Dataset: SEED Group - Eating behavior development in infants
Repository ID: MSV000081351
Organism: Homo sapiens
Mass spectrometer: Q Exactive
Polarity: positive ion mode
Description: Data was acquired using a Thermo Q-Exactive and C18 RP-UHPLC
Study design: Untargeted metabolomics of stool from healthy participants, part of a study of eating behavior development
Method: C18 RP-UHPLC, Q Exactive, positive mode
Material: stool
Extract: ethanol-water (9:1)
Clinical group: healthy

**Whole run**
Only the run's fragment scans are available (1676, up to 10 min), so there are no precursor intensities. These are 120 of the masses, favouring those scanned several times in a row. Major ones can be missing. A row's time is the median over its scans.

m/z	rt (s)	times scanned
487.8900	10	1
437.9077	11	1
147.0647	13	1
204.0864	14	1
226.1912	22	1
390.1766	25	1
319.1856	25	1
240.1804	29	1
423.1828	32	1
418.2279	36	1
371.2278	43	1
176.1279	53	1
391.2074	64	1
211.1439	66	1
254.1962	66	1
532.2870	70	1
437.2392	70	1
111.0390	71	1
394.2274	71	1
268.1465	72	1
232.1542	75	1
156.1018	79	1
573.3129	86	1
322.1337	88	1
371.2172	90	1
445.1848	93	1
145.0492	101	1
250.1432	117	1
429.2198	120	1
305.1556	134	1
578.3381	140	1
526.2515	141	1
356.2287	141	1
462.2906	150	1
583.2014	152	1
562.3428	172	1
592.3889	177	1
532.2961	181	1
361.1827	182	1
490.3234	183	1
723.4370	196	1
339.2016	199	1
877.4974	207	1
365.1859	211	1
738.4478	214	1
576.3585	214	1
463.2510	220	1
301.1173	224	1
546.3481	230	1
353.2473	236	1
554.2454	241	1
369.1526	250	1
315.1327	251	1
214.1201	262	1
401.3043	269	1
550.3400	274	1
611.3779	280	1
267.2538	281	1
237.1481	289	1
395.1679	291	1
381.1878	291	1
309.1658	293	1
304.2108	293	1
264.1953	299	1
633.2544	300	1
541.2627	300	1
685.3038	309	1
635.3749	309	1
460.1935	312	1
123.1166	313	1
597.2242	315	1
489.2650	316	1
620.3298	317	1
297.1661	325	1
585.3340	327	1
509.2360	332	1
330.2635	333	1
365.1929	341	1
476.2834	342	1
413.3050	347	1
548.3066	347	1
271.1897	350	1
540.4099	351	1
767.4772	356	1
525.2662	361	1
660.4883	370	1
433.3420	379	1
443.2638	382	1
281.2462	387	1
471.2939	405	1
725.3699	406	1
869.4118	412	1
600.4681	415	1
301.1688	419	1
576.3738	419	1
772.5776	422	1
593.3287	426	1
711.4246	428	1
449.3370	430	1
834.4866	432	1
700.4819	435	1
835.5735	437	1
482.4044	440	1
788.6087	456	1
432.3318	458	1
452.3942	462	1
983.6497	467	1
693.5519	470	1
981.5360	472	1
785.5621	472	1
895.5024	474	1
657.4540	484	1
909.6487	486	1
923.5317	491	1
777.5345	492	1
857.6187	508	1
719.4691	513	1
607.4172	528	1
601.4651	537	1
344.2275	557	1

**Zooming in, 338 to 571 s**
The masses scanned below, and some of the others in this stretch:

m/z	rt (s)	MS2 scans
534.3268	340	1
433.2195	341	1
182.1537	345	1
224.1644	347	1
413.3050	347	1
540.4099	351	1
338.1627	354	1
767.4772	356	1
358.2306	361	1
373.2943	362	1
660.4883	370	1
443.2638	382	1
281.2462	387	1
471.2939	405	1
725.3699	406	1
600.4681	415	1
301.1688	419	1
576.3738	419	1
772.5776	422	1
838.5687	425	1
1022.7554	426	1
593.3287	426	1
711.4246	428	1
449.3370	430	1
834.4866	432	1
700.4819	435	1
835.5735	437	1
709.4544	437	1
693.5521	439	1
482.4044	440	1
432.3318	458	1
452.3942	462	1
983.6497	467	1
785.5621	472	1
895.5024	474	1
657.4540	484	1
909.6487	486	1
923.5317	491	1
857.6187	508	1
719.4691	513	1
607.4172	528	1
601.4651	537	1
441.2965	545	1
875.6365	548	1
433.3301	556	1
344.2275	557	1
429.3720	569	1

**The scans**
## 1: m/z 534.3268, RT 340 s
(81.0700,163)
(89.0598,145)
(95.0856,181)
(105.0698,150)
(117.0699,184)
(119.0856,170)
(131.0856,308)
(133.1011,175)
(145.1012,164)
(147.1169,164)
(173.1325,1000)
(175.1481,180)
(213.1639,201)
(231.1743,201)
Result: Likely formula C26H44O10 ([M+NH4]+, ion C26H48NO10+).
Peak assignments: 81.0700 = C6H9+ | 89.0598 = C4H9O2+ | 95.0856 = C7H11+ | 105.0698 = C8H9+ | 117.0699 = C9H9+ | 119.0856 = C9H11+ | 131.0856 = C10H11+ | 145.1012 = C11H13+ | 147.1169 = C11H15+ | 173.1325 = C13H17+ | 175.1481 = C13H19+ | 213.1639 = C16H21+ | 231.1743 = C16H23O+

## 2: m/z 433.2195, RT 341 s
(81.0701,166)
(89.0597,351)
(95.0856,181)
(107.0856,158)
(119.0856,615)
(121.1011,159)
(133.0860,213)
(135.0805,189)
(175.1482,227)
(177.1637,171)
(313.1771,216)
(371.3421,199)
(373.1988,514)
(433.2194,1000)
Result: Likely formula C22H34O7 ([M+Na]+, ion C22H34NaO7+).
Peak assignments: 81.0701 = C6H9+ | 89.0597 = C4H9O2+ | 95.0856 = C7H11+ | 107.0856 = C8H11+ | 119.0856 = C9H11+ | 121.1011 = C9H13+ | 135.0805 = C9H11O+ | 175.1482 = C13H19+ | 177.1637 = C13H21+ | 313.1771 = C18H26NaO3+ (loss of C4H8O4) | 373.1988 = C20H30NaO5+ (loss of C2H4O2) | 433.2194 = C22H34NaO7+ precursor

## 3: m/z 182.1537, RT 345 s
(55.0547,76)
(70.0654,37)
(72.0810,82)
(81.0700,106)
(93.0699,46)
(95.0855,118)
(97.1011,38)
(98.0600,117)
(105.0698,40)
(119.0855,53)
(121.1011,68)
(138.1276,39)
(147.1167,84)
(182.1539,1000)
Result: The ion is C11H20NO+.
Peak assignments: 55.0547 = C4H7+ (loss of C7H13NO) | 70.0654 = C4H8N+ (loss of C7H12O) | 72.0810 = C4H10N+ (loss of C7H10O) | 81.0700 = C6H9+ (loss of C5H11NO) | 93.0699 = C7H9+ (loss of C4H11NO) | 95.0855 = C7H11+ (loss of C4H9NO) | 97.1011 = C7H13+ (loss of C4H7NO) | 98.0600 = C5H8NO+ (loss of C6H12) | 105.0698 = C8H9+ | 119.0855 = C9H11+ | 121.1011 = C9H13+ (loss of C2H7NO) | 138.1276 = C9H16N+ (loss of C2H4O) | 147.1167 = C11H15+ (loss of H2O + NH3) | 182.1539 = C11H20NO+ precursor

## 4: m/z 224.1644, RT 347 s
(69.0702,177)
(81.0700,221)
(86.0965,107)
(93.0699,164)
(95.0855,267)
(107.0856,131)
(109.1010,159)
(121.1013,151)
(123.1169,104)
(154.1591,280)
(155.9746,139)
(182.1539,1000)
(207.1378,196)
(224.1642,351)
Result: The ion is C13H22NO2+.
Peak assignments: 69.0702 = C5H9+ (loss of C8H13NO2) | 81.0700 = C6H9+ (loss of C7H13NO2) | 86.0965 = C5H12N+ (loss of C8H10O2) | 93.0699 = C7H9+ (loss of C6H13NO2) | 95.0855 = C7H11+ (loss of C6H11NO2) | 107.0856 = C8H11+ (loss of C5H11NO2) | 109.1010 = C8H13+ (loss of C5H9NO2) | 121.1013 = C9H13+ (loss of C4H9NO2) | 123.1169 = C9H15+ (loss of C4H7NO2) | 154.1591 = C10H20N+ (loss of C3H2O2) | 182.1539 = C11H20NO+ (loss of C2H2O) | 207.1378 = C13H19O2+ (loss of NH3) | 224.1642 = C13H22NO2+ precursor

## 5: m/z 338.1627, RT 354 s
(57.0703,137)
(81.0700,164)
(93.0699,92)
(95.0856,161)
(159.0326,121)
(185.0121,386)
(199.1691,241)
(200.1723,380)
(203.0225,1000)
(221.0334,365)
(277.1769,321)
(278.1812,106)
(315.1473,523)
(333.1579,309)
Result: Fragments with one fitting formula: 95.0856 C7H11+, 93.0699 C7H9+, 81.0700 C6H9+, 57.0703 C4H9+. No formula scored well. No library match.

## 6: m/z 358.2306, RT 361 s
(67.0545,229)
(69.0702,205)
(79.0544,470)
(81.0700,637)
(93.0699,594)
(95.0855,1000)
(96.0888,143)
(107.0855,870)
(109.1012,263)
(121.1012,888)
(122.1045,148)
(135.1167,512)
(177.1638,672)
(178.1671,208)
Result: Likely formula C19H32O6 ([M+H]+, ion C19H33O6+). What was isolated is the M+1 isotope of that ion.

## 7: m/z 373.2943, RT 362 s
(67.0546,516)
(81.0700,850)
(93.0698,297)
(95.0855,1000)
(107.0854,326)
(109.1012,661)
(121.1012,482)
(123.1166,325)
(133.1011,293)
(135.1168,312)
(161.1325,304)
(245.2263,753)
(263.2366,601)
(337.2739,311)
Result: A weak lead: MG 18:1;O, C21H40O5, [M+H]+.
Peak assignments: 67.0546 = C5H7+ | 81.0700 = C6H9+ | 93.0698 = C7H9+ | 95.0855 = C7H11+ | 107.0854 = C8H11+ | 109.1012 = C8H13+ | 121.1012 = C9H13+ | 123.1166 = C9H15+ | 135.1168 = C10H15+ | 161.1325 = C12H17+ | 245.2263 = C18H29+ | 263.2366 = C18H31O+ | 337.2739 = C21H37O3+ (loss of 2 H2O)

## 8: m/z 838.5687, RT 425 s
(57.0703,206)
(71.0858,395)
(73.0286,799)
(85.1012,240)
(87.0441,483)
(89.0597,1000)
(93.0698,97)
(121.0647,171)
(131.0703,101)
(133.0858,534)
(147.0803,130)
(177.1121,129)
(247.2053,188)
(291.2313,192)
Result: Fragments with one fitting formula: 131.0703 C6H11O3+, 121.0647 C8H9O+, 93.0698 C7H9+, 89.0597 C4H9O2+, 87.0441 C4H7O2+, 85.1012 C6H13+, 73.0286 C3H5O2+, 71.0858 C5H11+, 57.0703 C4H9+. Possible markers: 89.0597 (polyethylene glycol unit). No formula scored well. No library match.

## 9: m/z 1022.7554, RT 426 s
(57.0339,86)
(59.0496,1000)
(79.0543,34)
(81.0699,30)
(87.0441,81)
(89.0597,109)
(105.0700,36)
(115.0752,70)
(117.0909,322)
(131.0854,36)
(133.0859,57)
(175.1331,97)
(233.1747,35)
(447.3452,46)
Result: [M+NH4]+ of C51H104O18; best candidate, uncertain: CC(O)COC(C)COC(C)COC(C)COC(C)COC(C)COC(C)COC(C)COC(C)COC(C)COC(C)COC(C)COC(C)COC(C)COC(C)COC(C)COC(C)CO.
Peak assignments: 57.0339 = C3H5O+ | 59.0496 = C3H7O+ | 87.0441 = C4H7O2+ | 89.0597 = C4H9O2+ | 115.0752 = C6H11O2+ | 117.0909 = C6H13O2+ | 175.1331 = C9H19O3+ | 447.3452 = C28H47O4+
Candidates for C51H104O18 [M+NH4]+, with the chance of each: 65% CC(O)COC(C)COC(C)COC(C)COC(C)COC(C)COC(C)COC(C)COC(C)COC(C)COC(C)COC(C)COC(C)COC(C)COC(C)COC(C)COC(C)CO | 35% none of these

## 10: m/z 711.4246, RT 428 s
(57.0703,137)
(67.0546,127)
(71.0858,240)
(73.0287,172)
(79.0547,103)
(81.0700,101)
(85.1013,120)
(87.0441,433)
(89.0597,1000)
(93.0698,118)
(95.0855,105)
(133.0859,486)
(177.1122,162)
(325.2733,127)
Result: Likely formula C36H64O12 ([M+Na]+, ion C36H64NaO12+). This ion alone may not settle the call.
Peak assignments: 57.0703 = C4H9+ | 67.0546 = C5H7+ | 71.0858 = C5H11+ | 73.0287 = C3H5O2+ | 79.0547 = C6H7+ | 81.0700 = C6H9+ | 85.1013 = C6H13+ | 87.0441 = C4H7O2+ | 89.0597 = C4H9O2+ | 93.0698 = C7H9+ | 95.0855 = C7H11+ | 177.1122 = C8H17O4+ | 325.2733 = C20H37O3+

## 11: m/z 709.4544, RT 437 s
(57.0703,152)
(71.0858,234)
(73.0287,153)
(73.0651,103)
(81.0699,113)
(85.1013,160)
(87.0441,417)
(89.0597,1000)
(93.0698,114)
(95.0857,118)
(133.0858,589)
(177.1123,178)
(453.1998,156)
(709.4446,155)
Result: Fragments with one fitting formula: 95.0857 C7H11+, 93.0698 C7H9+, 89.0597 C4H9O2+, 87.0441 C4H7O2+, 85.1013 C6H13+, 81.0699 C6H9+, 73.0651 C4H9O+, 73.0287 C3H5O2+, 71.0858 C5H11+, 57.0703 C4H9+. Possible markers: 89.0597 (polyethylene glycol unit). Tentative formulas, best first: C39H65O11+ 0.12. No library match.

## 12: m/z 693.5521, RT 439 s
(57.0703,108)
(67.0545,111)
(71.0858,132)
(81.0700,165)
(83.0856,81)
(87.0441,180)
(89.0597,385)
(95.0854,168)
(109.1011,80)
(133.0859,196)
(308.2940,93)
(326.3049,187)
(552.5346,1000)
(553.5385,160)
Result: Neutral losses: C2H8NO4P to 552.5346. Fragments with one fitting formula: 109.1011 C8H13+, 95.0854 C7H11+, 89.0597 C4H9O2+, 87.0441 C4H7O2+, 83.0856 C6H11+, 81.0700 C6H9+, 71.0858 C5H11+, 67.0545 C5H7+, 57.0703 C4H9+. Possible markers: 89.0597 (polyethylene glycol unit). No formula scored well. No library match.

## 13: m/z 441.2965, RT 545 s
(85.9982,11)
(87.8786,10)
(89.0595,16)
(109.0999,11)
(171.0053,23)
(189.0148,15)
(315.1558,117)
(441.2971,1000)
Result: Tentatively Diisononyl phthalate, CC(C)CCCCCCOC(=O)c1ccccc1C(=O)OCCCCCCC(C)C or a related isomer (C26H42O4, [M+Na]+). Class: Benzene and substituted derivatives.
Peak assignments: 189.0148 = C8H6NaO4+ | 315.1558 = C17H24NaO4+ (loss of C9H18) | 441.2971 = C26H42NaO4+ precursor

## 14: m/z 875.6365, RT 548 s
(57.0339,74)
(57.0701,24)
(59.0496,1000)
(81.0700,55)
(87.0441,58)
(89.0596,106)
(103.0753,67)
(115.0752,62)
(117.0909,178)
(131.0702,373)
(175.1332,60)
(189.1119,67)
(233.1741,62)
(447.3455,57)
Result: Fragments with one fitting formula: 131.0702 C6H11O3+, 117.0909 C6H13O2+, 115.0752 C6H11O2+, 103.0753 C5H11O2+, 89.0596 C4H9O2+, 87.0441 C4H7O2+, 81.0700 C6H9+, 59.0496 C3H7O+, 57.0339 C3H5O+. No formula scored well. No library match.

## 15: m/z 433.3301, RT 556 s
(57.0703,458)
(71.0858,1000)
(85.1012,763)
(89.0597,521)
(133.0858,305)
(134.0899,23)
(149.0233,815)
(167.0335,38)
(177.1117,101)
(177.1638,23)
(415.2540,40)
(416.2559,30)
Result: Likely formula C27H44O4 ([M+H]+, ion C27H45O4+). Class: Benzene and substituted derivatives.
Peak assignments: 57.0703 = C4H9+ | 71.0858 = C5H11+ | 85.1012 = C6H13+ | 149.0233 = C8H5O3+
Candidates for C27H44O4 [M+H]+, with the chance of each: 14% CC(C)CCCCCCCOC(=O)c1ccccc1C(=O)OCCCCCCC(C)C | 9% 2-O-decyl 1-O-nonyl benzene-1,2-dicarboxylate, CCCCCCCCCCOC(=O)c1ccccc1C(=O)OCCCCCCCCC | 77% none of these

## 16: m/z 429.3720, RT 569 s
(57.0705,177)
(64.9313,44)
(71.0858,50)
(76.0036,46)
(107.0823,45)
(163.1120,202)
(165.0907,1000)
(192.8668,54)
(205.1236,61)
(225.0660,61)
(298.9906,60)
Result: Best ion formula, uncertain: C29H49O2+. Class: Prenol lipids.
Peak assignments: 57.0705 = C4H9+ | 71.0858 = C5H11+ | 163.1120 = C11H15O+ | 165.0907 = C10H13O2+
Candidates, with the chance of each: 20% Cc1c(C)c2c(c(C)c1O)CCC(C)(C=CCC(C)CCCC(C)CCCC(C)C)O2 as [M+H]+ | 4% 13-hydroxy-alpha-tocopherol, Cc1c(C)c2c(c(C)c1O)CCC(C)(CCCC(C)CCCC(C)CCCC(C)CO)O2 as [M+H-H2O]+ | 3% Cc1c(C)c2c(c(C)c1O)CCC(C)(CCCC(C)CCCC(C)CCCC(C)(C)O)O2 as [M+H-H2O]+ | 3% Cc1c(C)c2c(c(C)c1O)CCC(C)(CCCC(C)CCCC(C)CCC1CC1C)O2 as [M+H]+ | 70% none of these

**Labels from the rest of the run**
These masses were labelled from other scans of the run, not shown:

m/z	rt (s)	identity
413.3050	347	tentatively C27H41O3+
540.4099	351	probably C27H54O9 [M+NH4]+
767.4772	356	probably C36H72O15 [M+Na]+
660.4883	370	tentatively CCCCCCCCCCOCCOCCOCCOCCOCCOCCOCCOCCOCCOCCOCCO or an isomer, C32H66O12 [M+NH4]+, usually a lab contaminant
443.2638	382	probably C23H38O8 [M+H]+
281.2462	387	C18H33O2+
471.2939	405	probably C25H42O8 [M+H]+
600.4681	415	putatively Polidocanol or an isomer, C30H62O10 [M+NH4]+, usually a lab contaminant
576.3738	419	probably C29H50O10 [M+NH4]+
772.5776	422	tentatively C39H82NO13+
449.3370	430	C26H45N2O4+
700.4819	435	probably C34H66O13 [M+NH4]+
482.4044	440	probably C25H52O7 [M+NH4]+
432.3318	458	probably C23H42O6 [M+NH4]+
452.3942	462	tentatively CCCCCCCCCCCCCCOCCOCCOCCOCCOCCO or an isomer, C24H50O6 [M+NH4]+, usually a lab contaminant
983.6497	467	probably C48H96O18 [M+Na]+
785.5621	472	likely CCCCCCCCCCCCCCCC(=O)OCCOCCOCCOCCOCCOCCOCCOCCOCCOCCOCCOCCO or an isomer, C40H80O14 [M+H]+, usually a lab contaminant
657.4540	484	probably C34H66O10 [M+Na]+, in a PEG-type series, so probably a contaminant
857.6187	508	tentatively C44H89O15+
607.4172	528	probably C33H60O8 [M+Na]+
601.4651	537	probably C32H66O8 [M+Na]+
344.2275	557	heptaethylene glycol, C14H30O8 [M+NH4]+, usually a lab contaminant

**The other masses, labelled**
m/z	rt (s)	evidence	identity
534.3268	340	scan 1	probably C26H44O10 [M+NH4]+
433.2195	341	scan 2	probably C22H34O7 [M+Na]+
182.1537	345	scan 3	C11H20NO+
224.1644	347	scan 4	C13H22NO2+
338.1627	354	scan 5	unknown
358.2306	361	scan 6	perhaps an isotope peak of C19H33O6+
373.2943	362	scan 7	tentatively MG 18:1;O, C21H40O5 [M+H]+
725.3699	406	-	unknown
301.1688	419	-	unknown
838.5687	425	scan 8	unknown
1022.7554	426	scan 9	tentatively CC(O)COC(C)COC(C)COC(C)COC(C)COC(C)COC(C)COC(C)COC(C)COC(C)COC(C)COC(C)COC(C)COC(C)COC(C)COC(C)COC(C)CO, C51H104O18 [M+NH4]+, usually a lab contaminant
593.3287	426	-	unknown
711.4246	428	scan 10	probably C36H64O12 [M+Na]+
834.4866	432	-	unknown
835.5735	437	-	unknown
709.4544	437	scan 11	unknown
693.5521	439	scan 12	unknown
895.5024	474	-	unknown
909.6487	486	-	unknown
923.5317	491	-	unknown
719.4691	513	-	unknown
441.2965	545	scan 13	tentatively Diisononyl phthalate or an isomer, C26H42O4 [M+Na]+, usually a lab contaminant
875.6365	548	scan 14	unknown
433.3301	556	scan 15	probably C27H44O4 [M+H]+
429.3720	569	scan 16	tentatively C29H49O2+